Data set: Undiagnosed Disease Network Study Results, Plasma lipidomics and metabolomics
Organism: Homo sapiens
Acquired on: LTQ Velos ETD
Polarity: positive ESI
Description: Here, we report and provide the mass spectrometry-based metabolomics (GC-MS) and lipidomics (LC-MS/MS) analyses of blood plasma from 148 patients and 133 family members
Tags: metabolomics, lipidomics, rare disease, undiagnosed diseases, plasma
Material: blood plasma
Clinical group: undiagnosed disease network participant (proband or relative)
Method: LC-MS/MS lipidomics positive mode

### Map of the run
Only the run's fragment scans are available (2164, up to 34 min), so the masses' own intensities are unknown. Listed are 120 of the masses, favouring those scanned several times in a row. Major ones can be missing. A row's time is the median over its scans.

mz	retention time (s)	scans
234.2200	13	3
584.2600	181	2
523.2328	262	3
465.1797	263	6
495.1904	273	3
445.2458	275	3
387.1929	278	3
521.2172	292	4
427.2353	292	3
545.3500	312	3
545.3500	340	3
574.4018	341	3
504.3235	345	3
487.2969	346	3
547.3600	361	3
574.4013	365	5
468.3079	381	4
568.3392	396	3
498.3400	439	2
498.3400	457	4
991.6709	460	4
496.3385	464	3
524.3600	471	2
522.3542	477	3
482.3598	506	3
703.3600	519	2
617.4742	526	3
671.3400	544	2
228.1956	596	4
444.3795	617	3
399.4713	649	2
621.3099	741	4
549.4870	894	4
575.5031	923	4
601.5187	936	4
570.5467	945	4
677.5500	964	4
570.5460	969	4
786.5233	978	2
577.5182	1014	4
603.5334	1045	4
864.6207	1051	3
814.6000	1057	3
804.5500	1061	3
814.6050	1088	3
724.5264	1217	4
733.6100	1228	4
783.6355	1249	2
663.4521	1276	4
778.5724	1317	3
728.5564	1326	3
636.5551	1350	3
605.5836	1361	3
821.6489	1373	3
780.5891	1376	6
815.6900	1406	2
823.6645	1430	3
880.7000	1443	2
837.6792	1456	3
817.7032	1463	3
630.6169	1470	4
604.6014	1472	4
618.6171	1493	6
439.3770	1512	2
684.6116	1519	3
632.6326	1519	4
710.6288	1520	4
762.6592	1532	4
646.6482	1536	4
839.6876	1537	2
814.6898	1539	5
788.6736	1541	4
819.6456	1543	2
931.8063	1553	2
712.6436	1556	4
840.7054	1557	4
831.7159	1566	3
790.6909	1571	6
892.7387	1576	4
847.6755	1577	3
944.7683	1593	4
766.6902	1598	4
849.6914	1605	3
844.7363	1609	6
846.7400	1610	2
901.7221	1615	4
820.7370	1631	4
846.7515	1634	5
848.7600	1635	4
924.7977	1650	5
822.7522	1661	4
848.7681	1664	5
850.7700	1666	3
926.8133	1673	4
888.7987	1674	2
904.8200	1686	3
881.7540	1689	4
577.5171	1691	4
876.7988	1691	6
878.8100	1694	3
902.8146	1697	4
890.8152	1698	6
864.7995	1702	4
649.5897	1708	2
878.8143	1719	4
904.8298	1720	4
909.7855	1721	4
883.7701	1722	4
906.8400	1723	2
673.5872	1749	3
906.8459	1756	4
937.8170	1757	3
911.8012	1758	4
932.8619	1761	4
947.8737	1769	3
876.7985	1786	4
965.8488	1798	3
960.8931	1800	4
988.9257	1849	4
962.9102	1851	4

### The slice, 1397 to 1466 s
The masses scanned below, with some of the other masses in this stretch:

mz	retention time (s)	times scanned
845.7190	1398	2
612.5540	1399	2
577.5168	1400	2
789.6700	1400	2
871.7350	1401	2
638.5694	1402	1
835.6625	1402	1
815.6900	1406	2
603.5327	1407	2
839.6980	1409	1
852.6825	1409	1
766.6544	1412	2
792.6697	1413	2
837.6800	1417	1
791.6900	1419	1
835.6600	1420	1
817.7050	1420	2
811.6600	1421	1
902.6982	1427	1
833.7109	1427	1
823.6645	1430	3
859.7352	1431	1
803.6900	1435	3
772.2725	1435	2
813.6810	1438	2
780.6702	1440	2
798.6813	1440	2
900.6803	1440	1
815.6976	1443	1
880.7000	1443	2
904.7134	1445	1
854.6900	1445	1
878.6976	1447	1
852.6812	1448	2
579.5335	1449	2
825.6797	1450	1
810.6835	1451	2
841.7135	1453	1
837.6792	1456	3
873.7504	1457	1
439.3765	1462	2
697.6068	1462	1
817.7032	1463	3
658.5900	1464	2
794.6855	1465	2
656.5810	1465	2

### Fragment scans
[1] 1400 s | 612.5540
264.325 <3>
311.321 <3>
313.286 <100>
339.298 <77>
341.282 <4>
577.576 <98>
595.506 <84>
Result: Best ion formula, uncertain: C37H74NO5+. Much of the strong signal is not assigned to this ion.

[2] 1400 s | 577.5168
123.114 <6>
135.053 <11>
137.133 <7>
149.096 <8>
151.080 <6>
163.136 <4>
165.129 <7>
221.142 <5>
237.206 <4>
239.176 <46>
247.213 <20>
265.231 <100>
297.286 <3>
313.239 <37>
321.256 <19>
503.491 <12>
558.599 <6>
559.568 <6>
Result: Best ion formula, uncertain: C37H69O4+. This scan alone may not settle the call.

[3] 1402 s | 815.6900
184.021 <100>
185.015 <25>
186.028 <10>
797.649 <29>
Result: Best ion formula, uncertain: C47H94N2O6P+. The selected precursor is its M+2 isotope peak.

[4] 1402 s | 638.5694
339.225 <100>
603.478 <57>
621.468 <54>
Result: Composition C39H76NO5+; not identified further. This scan alone may not settle the call. Much of the strong signal is not assigned to this ion.

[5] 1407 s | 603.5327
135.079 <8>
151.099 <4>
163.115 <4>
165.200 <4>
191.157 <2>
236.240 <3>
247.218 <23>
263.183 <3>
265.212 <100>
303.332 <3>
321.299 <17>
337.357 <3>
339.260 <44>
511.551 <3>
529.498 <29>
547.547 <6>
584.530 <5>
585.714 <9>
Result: Composition C39H71O4+; not identified further. This scan alone may not settle the call. Much of the strong signal is not assigned to this ion.

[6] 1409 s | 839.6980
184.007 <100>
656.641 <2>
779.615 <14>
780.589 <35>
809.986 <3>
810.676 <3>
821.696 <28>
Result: Probably SM 44:3;O2, C49H95N2O6P, as [M+H]+. This scan alone may not settle the call.

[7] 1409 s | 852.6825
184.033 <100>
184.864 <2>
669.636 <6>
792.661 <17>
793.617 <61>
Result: Best ion formula, uncertain: C50H95NO7P+. This scan alone may not settle the call. Much of the strong signal is not assigned to this ion.

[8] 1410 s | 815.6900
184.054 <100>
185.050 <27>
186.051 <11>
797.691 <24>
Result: Best ion formula, uncertain: C47H94N2O6P+. The selected precursor is its M+2 isotope peak.

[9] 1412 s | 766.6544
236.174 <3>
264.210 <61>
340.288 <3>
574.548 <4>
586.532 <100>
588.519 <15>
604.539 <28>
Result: Probably HexCer 40:1;O2, C46H89NO8, as [M+H-H2O]+. This scan alone may not settle the call.
Fragment ions: m/z 586.532 C39H70O3+•; m/z 588.519 C34H70NO6+

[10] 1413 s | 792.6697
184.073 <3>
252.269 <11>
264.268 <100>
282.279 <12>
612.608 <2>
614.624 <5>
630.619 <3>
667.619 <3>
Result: Probably HexCer 42:2;O2, C48H91NO8, as [M+H-H2O]+.
Fragment ions: m/z 252.269 C17H34N+; m/z 264.268 C18H34N+; m/z 282.279 C18H36NO+; m/z 614.624 C42H80NO+

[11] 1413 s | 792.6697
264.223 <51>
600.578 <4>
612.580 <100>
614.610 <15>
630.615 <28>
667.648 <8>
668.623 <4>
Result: Best ion formula, uncertain: C48H90NO7+. This scan alone may not settle the call.

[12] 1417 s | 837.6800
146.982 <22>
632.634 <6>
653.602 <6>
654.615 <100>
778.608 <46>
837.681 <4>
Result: Probably SM 42:1;O2, C47H95N2O6P, as [M+Na]+.
Fragment ions: m/z 146.982 C2H5NaO4P+; m/z 632.634 C42H82NO2+; m/z 778.608 C44H86NNaO6P+ (C3H9N lost); m/z 837.681 C47H95N2NaO6P+ (precursor)

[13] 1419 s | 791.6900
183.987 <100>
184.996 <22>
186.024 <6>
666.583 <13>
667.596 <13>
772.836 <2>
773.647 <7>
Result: Best ion formula, uncertain: C45H94N2O6P+. The selected precursor is its M+2 isotope peak.

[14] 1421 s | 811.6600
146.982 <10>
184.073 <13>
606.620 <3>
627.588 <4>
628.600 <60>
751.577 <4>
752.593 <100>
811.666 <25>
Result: Probably SM 40:0;O2, C45H93N2O6P, as [M+Na]+.
Fragment ions: m/z 146.982 C2H5NaO4P+; m/z 752.593 C42H84NNaO6P+ (C3H9N lost); m/z 811.666 C45H93N2NaO6P+ (precursor)

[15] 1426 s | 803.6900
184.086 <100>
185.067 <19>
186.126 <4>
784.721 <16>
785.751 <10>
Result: Best ion formula, uncertain: C46H94N2O6P+. The selected precursor is its M+2 isotope peak.

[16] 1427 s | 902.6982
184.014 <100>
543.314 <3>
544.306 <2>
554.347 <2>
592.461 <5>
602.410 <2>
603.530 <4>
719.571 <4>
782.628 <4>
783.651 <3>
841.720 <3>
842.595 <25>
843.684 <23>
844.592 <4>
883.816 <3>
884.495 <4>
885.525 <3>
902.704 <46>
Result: Best ion formula, uncertain: C54H97NO7P+. This scan alone may not settle the call.

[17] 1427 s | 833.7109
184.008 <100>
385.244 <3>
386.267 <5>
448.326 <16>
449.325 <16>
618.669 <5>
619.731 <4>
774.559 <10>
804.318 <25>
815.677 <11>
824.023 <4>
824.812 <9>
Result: Best ion formula, uncertain: C47H98N2O7P+. This scan alone may not settle the call.

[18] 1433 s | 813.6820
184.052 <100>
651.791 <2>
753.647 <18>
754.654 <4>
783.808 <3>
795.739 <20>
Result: Probably SM 42:2;O2, C47H93N2O6P, as [M+H]+. This scan alone may not settle the call.

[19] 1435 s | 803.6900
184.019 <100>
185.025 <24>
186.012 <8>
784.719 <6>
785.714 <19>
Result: Best ion formula, uncertain: C46H94N2O6P+. The selected precursor is its M+2 isotope peak.

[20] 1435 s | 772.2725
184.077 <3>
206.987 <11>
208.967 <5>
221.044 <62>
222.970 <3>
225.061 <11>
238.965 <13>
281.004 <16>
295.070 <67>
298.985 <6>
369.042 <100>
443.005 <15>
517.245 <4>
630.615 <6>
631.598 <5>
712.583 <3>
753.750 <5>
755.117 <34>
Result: Likely siloxane background ion. This scan alone may not settle the call.

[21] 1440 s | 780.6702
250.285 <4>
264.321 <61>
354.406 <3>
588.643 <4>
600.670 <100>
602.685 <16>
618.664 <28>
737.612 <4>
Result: Best ion formula, uncertain: C47H90NO7+. This scan alone may not settle the call.

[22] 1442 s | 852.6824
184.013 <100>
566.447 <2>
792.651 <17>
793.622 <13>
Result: Best ion formula, uncertain: C50H95NO7P+. This scan alone may not settle the call.

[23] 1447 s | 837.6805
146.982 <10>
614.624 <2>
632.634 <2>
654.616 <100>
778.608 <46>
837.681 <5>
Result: Probably SM 42:1;O2, C47H95N2O6P, as [M+Na]+.
Fragment ions: m/z 146.982 C2H5NaO4P+; m/z 778.608 C44H86NNaO6P+ (C3H9N lost); m/z 837.681 C47H95N2NaO6P+ (precursor)

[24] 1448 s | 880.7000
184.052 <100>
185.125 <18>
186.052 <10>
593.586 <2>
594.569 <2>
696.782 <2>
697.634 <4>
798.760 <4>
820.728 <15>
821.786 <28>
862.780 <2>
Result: Best ion formula, uncertain: C52H97NO7P+. The selected precursor is its M+2 isotope peak.

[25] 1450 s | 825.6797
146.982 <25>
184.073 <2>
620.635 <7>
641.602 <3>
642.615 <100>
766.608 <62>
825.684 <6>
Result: Tentatively the lipid SM 41:0;O2 (C46H95N2O6P, [M+Na]+).
Fragment ions: m/z 146.982 C2H5NaO4P+; m/z 620.635 C41H82NO2+; m/z 642.615 C41H81NNaO2+; m/z 766.608 C43H86NNaO6P+ (C3H9N lost); m/z 825.684 C46H95N2NaO6P+ (precursor)

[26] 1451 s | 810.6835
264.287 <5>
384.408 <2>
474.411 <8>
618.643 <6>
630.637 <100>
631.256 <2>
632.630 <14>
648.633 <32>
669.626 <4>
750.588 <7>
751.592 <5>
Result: Composition C48H92NO8+; not identified further. This scan alone may not settle the call.

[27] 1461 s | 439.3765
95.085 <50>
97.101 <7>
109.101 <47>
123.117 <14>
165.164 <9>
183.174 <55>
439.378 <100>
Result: Best ion formula, uncertain: C27H51O4+.
Fragment ions: m/z 95.085 C7H11+; m/z 97.101 C7H13+; m/z 109.101 C8H13+; m/z 123.117 C9H15+; m/z 165.164 C12H21+; m/z 183.174 C12H23O+; m/z 439.378 C27H51O4+ (precursor)

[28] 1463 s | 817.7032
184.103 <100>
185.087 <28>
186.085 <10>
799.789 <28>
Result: Best ion formula, uncertain: C47H96N2O6P+. The selected precursor is its M+2 isotope peak.

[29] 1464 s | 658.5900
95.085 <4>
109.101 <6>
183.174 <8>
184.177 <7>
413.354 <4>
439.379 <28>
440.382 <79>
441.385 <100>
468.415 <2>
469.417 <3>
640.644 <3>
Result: Best ion formula, uncertain: C39H78NO6+. The selected precursor is its M+2 isotope peak.

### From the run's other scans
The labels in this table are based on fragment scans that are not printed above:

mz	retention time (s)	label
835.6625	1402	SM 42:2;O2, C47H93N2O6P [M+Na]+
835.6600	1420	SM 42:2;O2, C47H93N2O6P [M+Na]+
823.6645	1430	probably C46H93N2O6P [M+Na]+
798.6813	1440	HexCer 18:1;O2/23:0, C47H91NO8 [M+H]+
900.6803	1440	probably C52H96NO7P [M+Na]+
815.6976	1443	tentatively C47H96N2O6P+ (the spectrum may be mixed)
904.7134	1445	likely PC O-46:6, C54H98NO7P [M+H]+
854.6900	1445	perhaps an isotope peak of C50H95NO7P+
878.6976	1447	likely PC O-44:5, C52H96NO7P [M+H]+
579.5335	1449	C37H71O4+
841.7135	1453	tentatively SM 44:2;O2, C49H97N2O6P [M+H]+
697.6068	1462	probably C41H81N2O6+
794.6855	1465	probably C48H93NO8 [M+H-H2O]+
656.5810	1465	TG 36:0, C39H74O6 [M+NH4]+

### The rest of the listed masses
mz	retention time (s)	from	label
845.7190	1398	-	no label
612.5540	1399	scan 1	tentatively C37H74NO5+ (the spectrum may be mixed)
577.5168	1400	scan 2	tentatively C37H69O4+
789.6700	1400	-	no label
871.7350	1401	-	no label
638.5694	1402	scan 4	probably C39H76NO5+ (the spectrum may be mixed)
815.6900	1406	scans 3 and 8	perhaps an isotope peak of C47H94N2O6P+
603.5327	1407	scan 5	probably C39H71O4+ (the spectrum may be mixed)
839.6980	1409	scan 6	likely SM 44:3;O2, C49H95N2O6P [M+H]+
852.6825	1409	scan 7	tentatively C50H95NO7P+ (the spectrum may be mixed)
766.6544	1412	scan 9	likely HexCer 40:1;O2, C46H89NO8 [M+H-H2O]+
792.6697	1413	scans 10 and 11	likely HexCer 42:2;O2, C48H91NO8 [M+H-H2O]+
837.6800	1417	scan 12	likely SM 42:1;O2, C47H95N2O6P [M+Na]+
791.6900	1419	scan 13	perhaps an isotope peak of C45H94N2O6P+
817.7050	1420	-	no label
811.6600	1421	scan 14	likely SM 40:0;O2, C45H93N2O6P [M+Na]+
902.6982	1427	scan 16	tentatively C54H97NO7P+
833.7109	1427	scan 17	tentatively C47H98N2O7P+
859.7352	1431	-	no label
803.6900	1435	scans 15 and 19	perhaps an isotope peak of C46H94N2O6P+
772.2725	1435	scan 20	probably a siloxane background ion
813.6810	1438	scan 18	likely SM 42:2;O2, C47H93N2O6P [M+H]+
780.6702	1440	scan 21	tentatively C47H90NO7+
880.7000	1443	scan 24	perhaps an isotope peak of C52H97NO7P+
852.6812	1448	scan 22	tentatively C50H95NO7P+
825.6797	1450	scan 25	tentatively SM 41:0;O2, C46H95N2O6P [M+Na]+
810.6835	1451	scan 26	probably C48H92NO8+
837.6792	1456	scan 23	likely SM 42:1;O2, C47H95N2O6P [M+Na]+
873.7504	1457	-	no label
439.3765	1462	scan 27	tentatively C27H51O4+
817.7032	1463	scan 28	perhaps an isotope peak of C47H96N2O6P+
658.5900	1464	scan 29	perhaps an isotope peak of C39H78NO6+